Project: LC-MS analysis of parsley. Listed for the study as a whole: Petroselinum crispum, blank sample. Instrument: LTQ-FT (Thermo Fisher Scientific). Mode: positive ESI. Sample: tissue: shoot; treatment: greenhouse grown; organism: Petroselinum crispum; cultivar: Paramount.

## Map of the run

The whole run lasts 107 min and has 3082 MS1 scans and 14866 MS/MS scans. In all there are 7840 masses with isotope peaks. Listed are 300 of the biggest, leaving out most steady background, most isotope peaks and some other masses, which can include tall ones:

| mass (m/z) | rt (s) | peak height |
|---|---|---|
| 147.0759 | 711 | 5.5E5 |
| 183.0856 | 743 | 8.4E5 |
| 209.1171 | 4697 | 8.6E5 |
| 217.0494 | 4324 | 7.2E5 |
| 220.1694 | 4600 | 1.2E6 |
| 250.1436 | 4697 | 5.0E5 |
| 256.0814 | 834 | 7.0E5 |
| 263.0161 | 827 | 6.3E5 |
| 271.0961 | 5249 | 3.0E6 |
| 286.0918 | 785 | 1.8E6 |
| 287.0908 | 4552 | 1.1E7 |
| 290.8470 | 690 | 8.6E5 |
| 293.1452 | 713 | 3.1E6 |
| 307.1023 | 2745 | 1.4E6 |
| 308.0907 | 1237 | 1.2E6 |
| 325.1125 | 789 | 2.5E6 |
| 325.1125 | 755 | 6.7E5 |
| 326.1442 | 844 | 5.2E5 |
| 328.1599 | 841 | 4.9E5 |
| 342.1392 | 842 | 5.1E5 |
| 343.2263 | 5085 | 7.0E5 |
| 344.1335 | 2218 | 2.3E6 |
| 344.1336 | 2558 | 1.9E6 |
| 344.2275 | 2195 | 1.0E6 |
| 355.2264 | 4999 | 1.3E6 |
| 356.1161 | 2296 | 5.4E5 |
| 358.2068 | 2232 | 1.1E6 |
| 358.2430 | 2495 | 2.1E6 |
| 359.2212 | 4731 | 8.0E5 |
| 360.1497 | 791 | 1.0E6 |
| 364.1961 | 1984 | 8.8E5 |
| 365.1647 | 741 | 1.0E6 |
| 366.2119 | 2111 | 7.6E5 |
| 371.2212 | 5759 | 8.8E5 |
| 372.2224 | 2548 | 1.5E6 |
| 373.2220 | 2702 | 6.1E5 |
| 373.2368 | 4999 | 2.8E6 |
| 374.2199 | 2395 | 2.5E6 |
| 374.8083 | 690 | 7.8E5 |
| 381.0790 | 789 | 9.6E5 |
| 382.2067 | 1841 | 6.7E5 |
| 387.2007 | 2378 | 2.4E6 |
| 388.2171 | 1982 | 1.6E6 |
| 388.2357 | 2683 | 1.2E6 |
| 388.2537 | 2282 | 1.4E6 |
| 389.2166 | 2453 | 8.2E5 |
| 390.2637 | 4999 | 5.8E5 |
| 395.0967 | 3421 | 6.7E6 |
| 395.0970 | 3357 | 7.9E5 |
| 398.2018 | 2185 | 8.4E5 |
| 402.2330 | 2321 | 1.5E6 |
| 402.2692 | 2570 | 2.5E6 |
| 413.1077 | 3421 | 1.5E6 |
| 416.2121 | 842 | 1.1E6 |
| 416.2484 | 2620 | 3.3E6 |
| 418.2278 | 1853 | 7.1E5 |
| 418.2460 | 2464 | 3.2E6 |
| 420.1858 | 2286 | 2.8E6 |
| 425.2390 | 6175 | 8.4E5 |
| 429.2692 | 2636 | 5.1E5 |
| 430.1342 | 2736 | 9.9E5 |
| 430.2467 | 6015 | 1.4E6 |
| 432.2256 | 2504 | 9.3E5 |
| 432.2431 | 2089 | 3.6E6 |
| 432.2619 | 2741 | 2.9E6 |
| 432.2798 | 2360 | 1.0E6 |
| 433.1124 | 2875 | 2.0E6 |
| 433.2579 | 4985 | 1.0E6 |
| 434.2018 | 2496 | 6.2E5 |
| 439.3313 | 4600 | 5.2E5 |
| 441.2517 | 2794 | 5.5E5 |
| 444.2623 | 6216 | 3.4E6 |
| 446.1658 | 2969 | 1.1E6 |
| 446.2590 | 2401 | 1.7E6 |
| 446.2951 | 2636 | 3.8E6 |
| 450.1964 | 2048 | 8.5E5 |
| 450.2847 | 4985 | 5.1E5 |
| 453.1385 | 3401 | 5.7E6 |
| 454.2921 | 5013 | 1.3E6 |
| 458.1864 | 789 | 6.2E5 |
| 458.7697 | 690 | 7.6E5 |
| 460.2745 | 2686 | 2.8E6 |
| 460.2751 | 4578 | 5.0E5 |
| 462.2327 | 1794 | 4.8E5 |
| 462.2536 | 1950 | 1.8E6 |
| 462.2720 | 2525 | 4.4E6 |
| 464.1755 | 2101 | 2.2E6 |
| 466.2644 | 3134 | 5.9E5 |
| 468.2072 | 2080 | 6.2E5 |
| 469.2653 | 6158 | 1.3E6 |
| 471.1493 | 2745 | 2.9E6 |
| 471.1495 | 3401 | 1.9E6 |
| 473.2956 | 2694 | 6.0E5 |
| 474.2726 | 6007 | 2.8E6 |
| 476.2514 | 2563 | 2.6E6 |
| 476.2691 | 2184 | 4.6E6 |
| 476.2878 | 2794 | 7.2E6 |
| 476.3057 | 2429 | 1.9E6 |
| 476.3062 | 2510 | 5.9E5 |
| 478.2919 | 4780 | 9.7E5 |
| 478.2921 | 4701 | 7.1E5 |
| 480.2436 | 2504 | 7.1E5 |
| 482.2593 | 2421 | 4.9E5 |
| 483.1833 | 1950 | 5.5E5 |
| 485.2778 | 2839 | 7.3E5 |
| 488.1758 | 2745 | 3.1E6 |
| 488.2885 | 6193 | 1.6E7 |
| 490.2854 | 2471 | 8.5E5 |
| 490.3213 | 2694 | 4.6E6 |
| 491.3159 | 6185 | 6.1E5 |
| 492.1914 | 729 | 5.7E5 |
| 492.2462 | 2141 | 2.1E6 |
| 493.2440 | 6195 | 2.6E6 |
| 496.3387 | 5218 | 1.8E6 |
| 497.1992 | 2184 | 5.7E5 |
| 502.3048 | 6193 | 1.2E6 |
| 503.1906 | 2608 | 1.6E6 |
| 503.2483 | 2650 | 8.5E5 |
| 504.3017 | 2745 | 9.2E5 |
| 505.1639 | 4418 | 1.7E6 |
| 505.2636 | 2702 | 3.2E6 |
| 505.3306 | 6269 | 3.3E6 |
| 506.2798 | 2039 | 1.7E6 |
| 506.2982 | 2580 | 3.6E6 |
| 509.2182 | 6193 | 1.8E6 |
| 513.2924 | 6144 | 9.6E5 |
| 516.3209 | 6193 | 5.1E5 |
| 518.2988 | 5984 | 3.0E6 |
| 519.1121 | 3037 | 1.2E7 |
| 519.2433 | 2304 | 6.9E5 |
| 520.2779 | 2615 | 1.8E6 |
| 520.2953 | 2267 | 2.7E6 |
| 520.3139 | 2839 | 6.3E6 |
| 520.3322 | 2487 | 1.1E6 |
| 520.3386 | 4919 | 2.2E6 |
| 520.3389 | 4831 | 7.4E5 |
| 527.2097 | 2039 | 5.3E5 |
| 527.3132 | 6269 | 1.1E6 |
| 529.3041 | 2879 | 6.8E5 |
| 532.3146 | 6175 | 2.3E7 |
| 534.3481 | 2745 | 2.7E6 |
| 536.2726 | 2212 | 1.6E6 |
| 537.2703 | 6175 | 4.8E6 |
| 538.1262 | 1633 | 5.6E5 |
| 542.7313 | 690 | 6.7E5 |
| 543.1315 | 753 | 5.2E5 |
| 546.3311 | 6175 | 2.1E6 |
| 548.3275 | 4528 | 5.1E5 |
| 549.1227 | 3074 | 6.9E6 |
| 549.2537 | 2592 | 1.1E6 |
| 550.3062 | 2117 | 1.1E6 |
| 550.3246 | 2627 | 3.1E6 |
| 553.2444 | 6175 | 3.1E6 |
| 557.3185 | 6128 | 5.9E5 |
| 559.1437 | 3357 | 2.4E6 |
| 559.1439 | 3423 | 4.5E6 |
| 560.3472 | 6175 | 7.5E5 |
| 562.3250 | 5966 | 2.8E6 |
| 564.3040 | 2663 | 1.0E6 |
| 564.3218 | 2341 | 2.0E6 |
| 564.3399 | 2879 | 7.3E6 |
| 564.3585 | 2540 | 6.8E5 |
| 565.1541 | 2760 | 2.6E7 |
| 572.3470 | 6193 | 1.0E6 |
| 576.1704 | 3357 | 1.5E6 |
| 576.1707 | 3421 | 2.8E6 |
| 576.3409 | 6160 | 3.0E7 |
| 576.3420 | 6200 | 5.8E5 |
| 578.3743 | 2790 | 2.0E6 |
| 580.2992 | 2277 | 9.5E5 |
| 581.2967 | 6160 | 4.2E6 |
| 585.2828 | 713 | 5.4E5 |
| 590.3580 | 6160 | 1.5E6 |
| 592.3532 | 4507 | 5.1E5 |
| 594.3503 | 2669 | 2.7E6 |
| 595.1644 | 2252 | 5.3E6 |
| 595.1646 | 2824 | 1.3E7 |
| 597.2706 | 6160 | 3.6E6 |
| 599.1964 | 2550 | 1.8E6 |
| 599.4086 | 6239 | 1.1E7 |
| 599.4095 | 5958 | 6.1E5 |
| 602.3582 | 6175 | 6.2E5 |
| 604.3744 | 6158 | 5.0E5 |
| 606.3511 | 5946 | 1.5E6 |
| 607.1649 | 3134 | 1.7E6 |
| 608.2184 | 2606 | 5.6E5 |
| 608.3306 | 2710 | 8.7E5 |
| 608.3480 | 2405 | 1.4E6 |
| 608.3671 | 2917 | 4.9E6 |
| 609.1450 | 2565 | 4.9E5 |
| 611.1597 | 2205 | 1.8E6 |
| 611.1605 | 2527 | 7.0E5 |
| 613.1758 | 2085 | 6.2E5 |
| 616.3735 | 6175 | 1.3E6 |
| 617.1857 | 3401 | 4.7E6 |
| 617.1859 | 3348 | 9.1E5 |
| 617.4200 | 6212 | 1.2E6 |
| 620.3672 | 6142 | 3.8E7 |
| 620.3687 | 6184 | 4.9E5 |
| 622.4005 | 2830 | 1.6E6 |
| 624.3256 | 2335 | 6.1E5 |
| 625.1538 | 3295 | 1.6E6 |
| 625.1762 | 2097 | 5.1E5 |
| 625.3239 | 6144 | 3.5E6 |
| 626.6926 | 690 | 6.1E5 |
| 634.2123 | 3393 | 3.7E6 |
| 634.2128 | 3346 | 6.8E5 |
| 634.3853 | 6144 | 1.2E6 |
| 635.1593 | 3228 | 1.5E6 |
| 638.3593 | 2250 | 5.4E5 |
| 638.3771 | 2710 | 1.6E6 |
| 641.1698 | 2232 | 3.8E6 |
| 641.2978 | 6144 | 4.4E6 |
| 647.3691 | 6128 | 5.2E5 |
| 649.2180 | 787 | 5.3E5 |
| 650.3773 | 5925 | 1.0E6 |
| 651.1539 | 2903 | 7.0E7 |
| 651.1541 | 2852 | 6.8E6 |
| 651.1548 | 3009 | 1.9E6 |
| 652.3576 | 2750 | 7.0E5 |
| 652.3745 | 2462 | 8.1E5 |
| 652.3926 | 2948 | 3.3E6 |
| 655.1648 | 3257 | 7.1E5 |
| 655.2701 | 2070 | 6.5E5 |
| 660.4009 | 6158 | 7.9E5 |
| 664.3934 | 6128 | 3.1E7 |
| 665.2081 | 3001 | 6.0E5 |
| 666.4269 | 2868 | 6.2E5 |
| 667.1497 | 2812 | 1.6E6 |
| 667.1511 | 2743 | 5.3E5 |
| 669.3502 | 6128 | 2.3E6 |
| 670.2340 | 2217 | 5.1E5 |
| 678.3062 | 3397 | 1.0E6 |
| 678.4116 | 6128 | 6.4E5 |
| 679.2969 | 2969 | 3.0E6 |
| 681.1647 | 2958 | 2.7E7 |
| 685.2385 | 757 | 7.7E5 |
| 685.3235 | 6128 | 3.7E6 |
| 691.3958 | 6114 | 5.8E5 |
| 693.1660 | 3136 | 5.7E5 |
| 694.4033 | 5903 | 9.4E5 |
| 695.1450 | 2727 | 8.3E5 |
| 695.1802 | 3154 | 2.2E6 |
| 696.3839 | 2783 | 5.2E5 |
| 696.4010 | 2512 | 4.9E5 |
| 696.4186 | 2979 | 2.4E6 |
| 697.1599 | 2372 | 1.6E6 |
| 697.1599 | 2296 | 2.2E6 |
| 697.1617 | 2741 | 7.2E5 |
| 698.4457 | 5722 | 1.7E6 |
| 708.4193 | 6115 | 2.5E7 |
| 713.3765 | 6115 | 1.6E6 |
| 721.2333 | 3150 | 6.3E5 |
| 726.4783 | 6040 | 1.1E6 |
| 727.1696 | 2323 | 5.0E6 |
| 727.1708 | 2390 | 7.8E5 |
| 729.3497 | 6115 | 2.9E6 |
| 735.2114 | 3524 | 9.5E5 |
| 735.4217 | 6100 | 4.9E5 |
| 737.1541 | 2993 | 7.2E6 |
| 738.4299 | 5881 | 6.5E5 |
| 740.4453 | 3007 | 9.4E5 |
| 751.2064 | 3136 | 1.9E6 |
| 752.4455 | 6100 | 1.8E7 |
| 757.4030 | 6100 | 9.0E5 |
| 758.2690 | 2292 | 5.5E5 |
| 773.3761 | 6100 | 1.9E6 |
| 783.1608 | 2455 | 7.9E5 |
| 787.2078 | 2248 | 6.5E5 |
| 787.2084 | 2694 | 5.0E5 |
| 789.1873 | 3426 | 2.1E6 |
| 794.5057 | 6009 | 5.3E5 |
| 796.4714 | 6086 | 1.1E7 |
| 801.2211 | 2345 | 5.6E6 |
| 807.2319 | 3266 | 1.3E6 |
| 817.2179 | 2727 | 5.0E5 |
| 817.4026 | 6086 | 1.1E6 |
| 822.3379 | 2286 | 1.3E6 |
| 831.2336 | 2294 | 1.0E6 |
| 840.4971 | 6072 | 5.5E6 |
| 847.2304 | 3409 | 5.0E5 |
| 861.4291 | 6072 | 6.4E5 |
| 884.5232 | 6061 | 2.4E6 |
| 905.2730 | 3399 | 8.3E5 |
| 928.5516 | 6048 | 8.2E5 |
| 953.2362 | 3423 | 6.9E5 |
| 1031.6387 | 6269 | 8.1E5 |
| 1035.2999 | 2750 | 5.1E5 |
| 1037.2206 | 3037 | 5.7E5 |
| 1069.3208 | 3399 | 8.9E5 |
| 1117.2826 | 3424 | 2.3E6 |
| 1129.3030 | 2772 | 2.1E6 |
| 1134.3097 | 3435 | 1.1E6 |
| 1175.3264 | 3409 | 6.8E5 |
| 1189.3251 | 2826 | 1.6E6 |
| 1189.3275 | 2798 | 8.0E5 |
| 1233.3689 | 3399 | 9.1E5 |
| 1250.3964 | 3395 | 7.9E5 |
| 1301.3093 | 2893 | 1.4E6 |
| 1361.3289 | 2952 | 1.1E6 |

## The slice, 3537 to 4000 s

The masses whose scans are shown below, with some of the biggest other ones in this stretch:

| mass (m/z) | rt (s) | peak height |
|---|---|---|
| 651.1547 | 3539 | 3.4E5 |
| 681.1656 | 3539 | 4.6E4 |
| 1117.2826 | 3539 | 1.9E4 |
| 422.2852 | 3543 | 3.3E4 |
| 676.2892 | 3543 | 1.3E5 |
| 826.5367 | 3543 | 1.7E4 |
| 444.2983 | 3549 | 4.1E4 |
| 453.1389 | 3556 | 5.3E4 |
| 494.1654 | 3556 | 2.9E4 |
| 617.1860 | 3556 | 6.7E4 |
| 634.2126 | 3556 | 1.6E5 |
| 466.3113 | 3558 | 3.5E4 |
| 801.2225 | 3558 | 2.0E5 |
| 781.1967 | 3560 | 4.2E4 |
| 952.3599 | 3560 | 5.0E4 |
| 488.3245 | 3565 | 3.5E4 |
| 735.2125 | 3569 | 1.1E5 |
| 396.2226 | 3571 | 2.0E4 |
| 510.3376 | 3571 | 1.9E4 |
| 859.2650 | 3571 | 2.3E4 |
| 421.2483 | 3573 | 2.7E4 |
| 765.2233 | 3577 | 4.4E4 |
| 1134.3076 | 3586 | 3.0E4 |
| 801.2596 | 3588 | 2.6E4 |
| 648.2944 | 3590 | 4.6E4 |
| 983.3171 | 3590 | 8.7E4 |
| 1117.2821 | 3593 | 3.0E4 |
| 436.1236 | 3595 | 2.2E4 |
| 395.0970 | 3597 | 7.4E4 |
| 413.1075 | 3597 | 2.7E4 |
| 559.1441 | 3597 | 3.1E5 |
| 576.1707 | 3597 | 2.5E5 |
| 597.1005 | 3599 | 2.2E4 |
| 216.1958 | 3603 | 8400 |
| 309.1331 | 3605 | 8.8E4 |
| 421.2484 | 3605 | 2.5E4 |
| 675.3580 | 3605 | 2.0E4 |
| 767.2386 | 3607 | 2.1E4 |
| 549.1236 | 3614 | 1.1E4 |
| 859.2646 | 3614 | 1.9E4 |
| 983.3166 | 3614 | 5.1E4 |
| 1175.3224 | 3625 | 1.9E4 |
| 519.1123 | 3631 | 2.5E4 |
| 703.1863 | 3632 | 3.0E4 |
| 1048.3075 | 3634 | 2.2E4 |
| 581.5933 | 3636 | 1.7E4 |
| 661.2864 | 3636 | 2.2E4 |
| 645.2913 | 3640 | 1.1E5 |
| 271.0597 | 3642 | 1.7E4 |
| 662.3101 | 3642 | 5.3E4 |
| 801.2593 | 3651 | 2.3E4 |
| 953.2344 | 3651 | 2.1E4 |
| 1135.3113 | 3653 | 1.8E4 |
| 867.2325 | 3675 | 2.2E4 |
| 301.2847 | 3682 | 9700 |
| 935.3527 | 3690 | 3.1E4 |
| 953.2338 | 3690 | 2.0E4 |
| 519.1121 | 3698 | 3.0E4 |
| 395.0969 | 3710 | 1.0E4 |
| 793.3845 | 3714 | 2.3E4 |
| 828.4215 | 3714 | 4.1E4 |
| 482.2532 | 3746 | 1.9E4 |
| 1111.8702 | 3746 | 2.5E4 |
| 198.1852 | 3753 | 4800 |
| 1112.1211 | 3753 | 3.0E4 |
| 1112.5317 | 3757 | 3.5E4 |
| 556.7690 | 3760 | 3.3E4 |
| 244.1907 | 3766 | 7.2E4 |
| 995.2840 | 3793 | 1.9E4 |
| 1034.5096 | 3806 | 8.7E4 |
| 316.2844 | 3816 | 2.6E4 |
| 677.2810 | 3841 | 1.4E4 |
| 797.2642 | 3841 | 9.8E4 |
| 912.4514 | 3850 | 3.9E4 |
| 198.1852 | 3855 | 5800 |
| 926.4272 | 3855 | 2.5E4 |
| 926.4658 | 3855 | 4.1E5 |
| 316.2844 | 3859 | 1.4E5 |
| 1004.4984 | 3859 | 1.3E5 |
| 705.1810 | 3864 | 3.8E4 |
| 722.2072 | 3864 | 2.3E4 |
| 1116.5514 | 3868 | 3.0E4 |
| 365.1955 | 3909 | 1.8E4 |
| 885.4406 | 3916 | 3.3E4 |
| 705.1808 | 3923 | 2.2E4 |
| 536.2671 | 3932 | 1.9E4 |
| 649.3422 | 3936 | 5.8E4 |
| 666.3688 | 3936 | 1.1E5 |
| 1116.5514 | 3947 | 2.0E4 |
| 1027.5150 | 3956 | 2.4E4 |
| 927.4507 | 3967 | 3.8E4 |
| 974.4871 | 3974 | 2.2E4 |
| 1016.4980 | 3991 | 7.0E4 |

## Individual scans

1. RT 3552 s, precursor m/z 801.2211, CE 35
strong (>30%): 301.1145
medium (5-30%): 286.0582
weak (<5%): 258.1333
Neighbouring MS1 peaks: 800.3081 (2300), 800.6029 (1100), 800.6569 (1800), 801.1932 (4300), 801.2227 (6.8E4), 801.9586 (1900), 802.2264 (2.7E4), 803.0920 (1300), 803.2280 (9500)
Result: Ion formula probably C38H41O19+. This scan alone may not settle the call.

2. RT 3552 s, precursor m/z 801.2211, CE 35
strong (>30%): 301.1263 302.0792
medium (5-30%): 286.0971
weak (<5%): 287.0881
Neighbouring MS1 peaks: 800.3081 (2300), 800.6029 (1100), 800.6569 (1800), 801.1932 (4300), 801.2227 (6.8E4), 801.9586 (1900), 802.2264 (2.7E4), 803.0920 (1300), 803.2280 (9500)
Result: Ion formula probably C38H41O19+. This scan alone may not settle the call.

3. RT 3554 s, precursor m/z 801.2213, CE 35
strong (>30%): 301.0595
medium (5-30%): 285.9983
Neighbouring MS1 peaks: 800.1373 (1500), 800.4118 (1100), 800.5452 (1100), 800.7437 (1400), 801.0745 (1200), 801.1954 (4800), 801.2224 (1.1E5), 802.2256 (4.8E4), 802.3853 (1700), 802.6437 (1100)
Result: Ion formula probably C38H41O19+. This scan alone may not settle the call. Much of the strong signal is not assigned to this ion.

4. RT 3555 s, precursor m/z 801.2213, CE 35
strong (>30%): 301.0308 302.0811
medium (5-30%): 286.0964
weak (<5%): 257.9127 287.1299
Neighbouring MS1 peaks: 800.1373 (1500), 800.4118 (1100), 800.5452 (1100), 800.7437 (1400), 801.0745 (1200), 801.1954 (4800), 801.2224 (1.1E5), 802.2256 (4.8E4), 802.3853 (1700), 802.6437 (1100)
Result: Ion formula probably C38H41O19+. This scan alone may not settle the call.

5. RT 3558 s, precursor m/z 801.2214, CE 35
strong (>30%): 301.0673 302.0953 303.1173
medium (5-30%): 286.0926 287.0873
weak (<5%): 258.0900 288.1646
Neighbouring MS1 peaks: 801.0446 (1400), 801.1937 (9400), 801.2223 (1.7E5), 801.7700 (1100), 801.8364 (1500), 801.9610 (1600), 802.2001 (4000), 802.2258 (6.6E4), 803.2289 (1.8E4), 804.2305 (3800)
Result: Ion formula probably C38H41O19+. This scan alone may not settle the call.

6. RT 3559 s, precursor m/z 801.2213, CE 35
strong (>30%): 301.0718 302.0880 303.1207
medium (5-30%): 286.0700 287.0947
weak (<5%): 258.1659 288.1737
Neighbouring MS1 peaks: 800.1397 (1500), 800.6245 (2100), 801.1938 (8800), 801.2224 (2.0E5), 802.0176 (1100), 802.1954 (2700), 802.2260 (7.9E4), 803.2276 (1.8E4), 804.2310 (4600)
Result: Ion formula probably C38H41O19+. This scan alone may not settle the call.

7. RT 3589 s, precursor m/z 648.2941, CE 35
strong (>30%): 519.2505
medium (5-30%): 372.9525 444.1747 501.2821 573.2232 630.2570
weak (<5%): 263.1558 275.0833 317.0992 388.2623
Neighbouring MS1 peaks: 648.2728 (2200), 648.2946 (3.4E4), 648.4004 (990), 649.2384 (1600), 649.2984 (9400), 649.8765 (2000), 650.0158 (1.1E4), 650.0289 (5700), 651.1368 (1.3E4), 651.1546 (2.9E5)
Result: Level 4: C33H38FN7O6 | [M+H]+.
Peaks:
  m/z 263.1558 C15H20FN2O+
  m/z 573.2232 C30H30FN6O5+ (loss of C3H9NO)
  m/z 630.2570 C33H35FN6O6+•

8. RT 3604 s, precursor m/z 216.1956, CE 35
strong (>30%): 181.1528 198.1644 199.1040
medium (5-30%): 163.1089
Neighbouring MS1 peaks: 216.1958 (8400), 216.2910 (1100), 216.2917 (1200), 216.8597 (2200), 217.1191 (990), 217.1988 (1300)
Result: Ion formula probably C12H26NO2+. Much of the strong signal is not assigned to this ion.

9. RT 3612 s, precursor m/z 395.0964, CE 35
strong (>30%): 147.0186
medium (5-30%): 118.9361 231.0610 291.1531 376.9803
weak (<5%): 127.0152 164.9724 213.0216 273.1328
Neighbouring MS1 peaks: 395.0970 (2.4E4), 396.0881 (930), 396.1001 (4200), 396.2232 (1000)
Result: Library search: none. Ranked ion formulas (unconfirmed): C12H20N4O9P+, score 0.16.

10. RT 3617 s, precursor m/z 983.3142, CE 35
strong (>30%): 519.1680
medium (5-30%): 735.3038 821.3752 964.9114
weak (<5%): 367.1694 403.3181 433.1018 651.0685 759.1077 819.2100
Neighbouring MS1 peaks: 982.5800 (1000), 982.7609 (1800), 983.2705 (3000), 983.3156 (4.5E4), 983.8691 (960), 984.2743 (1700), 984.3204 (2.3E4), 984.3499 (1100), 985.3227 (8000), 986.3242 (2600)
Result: Ion formula probably C46H56NaO22+. Confidence 0.64.
Peaks:
  m/z 519.1680 C20H32NaO14+

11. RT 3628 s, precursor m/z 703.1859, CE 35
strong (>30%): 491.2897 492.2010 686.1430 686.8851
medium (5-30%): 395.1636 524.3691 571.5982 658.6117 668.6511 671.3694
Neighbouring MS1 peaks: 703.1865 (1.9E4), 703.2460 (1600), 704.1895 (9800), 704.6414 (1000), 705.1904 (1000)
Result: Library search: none. Formula: undetermined.

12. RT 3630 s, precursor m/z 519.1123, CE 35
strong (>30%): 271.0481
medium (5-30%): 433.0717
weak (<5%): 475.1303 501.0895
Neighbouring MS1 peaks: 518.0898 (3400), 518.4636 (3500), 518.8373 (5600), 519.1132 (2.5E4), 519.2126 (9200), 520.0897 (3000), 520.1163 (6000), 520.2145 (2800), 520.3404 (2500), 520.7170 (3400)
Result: Ion formula probably C24H23O13+. This scan alone may not settle the call. Much of the strong signal is not assigned to this ion.

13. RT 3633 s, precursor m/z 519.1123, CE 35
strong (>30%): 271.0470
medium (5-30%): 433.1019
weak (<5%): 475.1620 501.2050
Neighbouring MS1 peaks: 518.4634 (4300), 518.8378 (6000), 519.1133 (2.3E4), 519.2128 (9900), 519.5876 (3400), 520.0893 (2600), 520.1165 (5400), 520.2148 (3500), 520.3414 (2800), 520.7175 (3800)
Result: Ion formula probably C24H23O13+. This scan alone may not settle the call. The spectrum may be mixed.

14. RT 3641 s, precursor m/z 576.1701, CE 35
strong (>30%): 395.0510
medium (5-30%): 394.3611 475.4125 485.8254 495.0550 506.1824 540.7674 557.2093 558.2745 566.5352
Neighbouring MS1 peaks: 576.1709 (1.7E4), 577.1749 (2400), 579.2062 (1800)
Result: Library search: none. Ranked ion formulas (unconfirmed): C19H34N3O15S+, score 0.35.

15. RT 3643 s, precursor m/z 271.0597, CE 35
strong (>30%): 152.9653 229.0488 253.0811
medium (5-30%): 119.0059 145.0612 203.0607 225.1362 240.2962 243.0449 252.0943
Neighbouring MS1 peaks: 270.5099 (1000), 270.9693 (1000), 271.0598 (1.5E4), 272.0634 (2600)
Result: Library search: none. Formula: undetermined. Precursor loses C2H2O to 229.0488.

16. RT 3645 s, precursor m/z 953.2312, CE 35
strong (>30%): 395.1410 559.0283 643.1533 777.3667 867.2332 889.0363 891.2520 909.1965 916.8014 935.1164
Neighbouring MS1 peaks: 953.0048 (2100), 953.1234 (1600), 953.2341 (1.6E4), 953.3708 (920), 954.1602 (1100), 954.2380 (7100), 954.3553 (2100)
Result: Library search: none. Formula: undetermined. Precursor loses C3H2O3 to 867.2332.

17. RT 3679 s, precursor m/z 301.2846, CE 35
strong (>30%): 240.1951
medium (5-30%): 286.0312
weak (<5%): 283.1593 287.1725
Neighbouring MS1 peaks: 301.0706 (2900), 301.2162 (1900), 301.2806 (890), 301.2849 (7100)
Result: Ion formula probably C17H37N2O2+. This scan alone may not settle the call. Much of the strong signal is not assigned to this ion.

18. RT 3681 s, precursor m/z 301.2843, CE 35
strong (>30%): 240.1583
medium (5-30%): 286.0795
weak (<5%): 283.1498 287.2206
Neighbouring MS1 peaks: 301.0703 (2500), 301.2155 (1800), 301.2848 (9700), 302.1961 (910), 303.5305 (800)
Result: Ion formula probably C17H37N2O2+. This scan alone may not settle the call. Much of the strong signal is not assigned to this ion.

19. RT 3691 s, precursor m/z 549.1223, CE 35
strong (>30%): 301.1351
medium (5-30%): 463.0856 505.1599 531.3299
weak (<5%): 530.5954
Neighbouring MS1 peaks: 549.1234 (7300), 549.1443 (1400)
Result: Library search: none. Ranked ion formulas (unconfirmed): C18H30O17P+, score 0.09.

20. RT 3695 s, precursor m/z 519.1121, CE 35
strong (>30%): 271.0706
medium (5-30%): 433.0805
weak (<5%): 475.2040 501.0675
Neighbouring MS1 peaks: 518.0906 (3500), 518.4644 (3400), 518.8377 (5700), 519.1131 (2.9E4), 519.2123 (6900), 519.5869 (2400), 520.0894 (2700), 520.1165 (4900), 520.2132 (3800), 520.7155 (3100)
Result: Ion formula probably C24H23O13+. This scan alone may not settle the call. Much of the strong signal is not assigned to this ion.

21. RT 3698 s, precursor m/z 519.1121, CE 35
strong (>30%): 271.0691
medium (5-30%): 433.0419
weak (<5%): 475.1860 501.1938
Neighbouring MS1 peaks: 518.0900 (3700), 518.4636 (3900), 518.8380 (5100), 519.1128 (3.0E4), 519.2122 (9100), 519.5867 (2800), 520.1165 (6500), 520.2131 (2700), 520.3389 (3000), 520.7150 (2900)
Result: Ion formula probably C24H23O13+. This scan alone may not settle the call. Much of the strong signal is not assigned to this ion.

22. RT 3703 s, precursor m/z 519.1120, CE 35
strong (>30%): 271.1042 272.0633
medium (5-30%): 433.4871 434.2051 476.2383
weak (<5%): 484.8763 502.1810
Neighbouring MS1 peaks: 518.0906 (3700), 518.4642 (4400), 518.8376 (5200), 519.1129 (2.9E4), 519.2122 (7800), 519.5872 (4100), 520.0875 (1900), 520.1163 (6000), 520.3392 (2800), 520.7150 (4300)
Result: Ion formula probably C24H23O13+. This scan alone may not settle the call.

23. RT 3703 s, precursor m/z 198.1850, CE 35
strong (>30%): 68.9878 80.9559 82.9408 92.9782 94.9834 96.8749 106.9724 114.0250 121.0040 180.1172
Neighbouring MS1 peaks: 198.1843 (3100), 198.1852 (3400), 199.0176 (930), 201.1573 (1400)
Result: Ion formula probably C12H24NO+. Much of the strong signal is not assigned to this ion.

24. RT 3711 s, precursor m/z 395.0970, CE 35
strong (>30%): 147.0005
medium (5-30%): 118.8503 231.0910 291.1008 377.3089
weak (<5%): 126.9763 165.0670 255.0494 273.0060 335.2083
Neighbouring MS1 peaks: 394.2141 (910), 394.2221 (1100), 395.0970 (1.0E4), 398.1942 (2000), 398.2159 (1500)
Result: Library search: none. Ranked ion formulas (unconfirmed): C19H18ClF2N2O3+, score 0.43.

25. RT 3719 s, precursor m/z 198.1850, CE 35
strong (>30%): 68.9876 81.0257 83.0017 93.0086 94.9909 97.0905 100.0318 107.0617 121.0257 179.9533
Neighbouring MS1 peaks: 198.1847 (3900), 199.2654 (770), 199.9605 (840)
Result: Ion formula probably C12H24NO+. Much of the strong signal is not assigned to this ion.

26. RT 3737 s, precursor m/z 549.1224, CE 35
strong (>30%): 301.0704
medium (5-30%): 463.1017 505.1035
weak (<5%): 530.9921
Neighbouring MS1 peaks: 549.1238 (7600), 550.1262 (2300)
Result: Ion formula probably C25H25O14+. Confidence 0.55.
Peaks:
  m/z 301.0704 C16H13O6+
Possible structures for C25H24O14 [M+H]+ (probability):
  0.23 Chrysoeriol 7-O-(6''-malonyl-glucoside), COc1cc(-c2cc(=O)c3c(O)cc(OC4OC(COC(=O)CC(=O)O)C(O)C(O)C4O)cc3o2)ccc1O
  0.77 something else

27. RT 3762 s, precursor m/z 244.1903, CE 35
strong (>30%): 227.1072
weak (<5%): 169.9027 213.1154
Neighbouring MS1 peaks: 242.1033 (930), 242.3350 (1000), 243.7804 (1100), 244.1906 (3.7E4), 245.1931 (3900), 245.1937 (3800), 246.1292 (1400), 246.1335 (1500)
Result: Ion formula probably C13H26NO3+. Much of the strong signal is not assigned to this ion.

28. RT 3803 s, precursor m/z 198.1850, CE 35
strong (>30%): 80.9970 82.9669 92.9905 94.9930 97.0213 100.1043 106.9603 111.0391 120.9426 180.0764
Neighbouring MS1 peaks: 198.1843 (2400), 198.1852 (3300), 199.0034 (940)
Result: Ion formula probably C12H24NO+. Much of the strong signal is not assigned to this ion.

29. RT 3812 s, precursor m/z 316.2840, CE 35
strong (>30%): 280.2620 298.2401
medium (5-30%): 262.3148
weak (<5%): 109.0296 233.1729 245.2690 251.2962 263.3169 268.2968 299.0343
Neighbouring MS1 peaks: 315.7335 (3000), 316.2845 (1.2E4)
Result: Ion formula probably C18H38NO3+. This scan alone may not settle the call. Much of the strong signal is not assigned to this ion.

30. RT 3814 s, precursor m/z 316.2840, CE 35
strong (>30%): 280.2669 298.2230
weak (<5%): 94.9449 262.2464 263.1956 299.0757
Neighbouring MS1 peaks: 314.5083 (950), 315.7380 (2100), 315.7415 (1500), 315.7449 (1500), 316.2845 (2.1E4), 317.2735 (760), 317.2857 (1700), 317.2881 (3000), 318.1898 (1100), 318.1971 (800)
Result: Ion formula probably C18H38NO3+. This scan alone may not settle the call. Much of the strong signal is not assigned to this ion.

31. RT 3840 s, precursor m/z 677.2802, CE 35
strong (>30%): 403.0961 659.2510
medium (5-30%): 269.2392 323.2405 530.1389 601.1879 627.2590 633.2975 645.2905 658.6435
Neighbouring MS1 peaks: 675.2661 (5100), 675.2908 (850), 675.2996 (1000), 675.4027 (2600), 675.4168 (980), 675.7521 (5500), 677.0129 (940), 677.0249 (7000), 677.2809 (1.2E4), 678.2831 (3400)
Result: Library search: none. Formula: undetermined.

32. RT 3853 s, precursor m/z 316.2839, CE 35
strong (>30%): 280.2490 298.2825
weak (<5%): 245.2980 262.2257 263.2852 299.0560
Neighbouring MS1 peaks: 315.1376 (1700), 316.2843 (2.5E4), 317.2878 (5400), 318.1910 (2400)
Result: Ion formula probably C18H38NO3+. This scan alone may not settle the call. Much of the strong signal is not assigned to this ion.

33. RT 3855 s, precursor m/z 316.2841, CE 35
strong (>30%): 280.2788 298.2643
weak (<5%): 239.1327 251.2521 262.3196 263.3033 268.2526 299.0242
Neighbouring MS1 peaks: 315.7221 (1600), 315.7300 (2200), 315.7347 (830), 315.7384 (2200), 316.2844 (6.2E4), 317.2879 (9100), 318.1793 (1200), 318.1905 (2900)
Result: Ion formula probably C18H38NO3+. This scan alone may not settle the call. Much of the strong signal is not assigned to this ion.

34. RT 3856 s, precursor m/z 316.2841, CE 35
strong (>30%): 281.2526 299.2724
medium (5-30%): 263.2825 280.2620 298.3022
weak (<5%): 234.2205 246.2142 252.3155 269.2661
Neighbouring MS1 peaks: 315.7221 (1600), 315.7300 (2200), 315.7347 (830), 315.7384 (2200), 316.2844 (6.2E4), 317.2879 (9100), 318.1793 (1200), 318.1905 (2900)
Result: Ion formula probably C18H38NO3+. Much of the strong signal is not assigned to this ion.

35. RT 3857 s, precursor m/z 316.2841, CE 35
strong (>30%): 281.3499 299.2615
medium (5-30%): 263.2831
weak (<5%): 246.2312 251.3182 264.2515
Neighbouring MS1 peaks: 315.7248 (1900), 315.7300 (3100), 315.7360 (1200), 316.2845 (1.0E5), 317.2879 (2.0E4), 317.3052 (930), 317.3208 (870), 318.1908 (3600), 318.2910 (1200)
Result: Ion formula probably C18H38NO3+.

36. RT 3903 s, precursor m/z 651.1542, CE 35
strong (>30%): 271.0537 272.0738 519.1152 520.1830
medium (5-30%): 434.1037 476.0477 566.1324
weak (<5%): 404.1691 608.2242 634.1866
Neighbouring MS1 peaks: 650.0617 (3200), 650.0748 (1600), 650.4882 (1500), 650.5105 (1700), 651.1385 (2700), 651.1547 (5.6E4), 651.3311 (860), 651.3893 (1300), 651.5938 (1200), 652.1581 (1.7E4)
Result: Ion formula probably C29H31O17+. The call may need more than this one scan. Confidence 0.80.
Peaks:
  m/z 519.1152 C24H23O13+ (loss of C5H8O4)

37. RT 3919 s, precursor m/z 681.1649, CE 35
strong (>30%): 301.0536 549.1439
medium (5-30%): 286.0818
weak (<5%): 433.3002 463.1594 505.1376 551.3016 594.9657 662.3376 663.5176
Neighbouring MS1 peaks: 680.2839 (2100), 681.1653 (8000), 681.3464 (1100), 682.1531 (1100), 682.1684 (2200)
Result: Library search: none. Ranked ion formulas (unconfirmed): C24H34N4O17P+, score 0.12.

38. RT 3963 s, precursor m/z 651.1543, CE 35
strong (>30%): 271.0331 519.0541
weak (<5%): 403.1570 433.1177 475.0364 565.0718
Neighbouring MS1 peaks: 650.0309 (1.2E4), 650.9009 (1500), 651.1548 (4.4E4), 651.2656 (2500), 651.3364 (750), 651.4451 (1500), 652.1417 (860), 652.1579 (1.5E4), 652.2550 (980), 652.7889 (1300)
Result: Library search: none. Ranked ion formulas (unconfirmed): C23H32N4O16P+, score 0.09.

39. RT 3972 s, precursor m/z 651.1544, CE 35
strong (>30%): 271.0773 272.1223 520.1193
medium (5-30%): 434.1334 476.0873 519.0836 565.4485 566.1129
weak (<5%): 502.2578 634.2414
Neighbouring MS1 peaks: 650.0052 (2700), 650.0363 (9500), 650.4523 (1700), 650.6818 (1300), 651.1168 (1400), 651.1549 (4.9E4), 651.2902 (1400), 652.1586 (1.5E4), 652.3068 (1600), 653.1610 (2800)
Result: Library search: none. Ranked ion formulas (unconfirmed): C23H32N4O16P+, score 0.10.

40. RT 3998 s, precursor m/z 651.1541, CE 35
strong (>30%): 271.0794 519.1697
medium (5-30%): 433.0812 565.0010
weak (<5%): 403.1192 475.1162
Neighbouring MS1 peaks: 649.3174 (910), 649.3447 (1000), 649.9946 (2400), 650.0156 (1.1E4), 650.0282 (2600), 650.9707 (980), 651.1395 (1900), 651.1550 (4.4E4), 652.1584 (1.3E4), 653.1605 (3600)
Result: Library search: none. Ranked ion formulas (unconfirmed): C27H32NaO17+, score 0.58. If right, neutral C27H32O17, [M+Na]+.

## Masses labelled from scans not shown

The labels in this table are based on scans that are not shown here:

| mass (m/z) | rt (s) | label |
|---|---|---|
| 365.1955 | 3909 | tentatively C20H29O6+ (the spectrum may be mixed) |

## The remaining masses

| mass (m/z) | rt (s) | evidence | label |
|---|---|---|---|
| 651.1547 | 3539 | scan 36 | tentatively C29H31O17+ |
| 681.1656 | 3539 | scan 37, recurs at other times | unknown (perhaps background, or a peak's tail) |
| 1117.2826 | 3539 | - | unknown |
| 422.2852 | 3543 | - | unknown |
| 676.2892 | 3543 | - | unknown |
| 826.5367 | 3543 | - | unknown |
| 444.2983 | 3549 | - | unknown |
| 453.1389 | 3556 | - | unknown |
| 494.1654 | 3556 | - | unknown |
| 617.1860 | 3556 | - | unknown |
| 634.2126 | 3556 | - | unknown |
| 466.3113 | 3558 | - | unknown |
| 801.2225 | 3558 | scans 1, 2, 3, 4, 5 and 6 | tentatively C38H41O19+ |
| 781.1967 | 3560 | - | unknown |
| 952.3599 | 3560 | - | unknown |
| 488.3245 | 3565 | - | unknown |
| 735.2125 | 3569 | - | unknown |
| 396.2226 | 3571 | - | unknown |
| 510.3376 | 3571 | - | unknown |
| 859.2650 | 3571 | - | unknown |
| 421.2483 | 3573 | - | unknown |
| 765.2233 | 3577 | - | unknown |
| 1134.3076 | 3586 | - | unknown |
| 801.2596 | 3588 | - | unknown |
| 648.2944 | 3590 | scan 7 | probably C33H38FN7O6 [M+H]+ |
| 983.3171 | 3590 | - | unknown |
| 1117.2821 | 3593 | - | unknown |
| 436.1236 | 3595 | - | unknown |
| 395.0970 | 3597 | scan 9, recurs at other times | unknown (perhaps background, or a peak's tail) |
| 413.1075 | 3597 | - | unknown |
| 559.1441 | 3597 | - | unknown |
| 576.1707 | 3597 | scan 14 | unknown |
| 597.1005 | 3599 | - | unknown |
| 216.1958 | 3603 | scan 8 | tentatively C12H26NO2+ (the spectrum may be mixed) |
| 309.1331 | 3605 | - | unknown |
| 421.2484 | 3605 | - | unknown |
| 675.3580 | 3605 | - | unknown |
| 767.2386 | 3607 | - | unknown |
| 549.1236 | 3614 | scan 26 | tentatively C25H25O14+ |
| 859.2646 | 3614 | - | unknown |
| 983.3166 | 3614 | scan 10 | tentatively C46H56NaO22+ |
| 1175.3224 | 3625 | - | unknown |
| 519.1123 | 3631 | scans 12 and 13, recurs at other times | tentatively C24H23O13+ (the spectrum may be mixed) (perhaps background, or a peak's tail) |
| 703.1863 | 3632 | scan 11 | unknown |
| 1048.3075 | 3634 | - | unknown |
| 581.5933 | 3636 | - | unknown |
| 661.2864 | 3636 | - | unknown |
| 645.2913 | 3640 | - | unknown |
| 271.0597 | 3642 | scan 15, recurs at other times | unknown (perhaps background, or a peak's tail) |
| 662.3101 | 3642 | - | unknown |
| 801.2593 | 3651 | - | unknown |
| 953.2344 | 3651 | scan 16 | unknown |
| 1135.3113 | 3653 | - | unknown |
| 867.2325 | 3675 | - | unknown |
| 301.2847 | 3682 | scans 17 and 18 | tentatively C17H37N2O2+ (the spectrum may be mixed) |
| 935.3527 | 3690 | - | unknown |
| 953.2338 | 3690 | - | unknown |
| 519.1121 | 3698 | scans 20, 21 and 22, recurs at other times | tentatively C24H23O13+ (the spectrum may be mixed) (perhaps background, or a peak's tail) |
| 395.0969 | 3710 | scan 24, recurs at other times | unknown (perhaps background, or a peak's tail) |
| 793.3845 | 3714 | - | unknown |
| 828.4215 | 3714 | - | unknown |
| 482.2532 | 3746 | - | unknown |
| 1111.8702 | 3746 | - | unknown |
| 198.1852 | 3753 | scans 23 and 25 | tentatively C12H24NO+ (the spectrum may be mixed) |
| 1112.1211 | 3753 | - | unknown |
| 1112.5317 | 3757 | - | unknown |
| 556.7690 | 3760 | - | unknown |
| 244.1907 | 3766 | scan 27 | tentatively C13H26NO3+ (the spectrum may be mixed) |
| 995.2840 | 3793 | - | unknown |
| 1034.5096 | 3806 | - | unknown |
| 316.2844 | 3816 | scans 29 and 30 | tentatively C18H38NO3+ (the spectrum may be mixed) |
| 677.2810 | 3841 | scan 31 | unknown |
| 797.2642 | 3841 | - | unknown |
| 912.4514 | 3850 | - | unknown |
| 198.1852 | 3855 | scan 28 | tentatively C12H24NO+ (the spectrum may be mixed) |
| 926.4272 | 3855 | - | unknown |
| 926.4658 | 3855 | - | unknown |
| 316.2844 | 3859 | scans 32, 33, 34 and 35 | tentatively C18H38NO3+ (the spectrum may be mixed) |
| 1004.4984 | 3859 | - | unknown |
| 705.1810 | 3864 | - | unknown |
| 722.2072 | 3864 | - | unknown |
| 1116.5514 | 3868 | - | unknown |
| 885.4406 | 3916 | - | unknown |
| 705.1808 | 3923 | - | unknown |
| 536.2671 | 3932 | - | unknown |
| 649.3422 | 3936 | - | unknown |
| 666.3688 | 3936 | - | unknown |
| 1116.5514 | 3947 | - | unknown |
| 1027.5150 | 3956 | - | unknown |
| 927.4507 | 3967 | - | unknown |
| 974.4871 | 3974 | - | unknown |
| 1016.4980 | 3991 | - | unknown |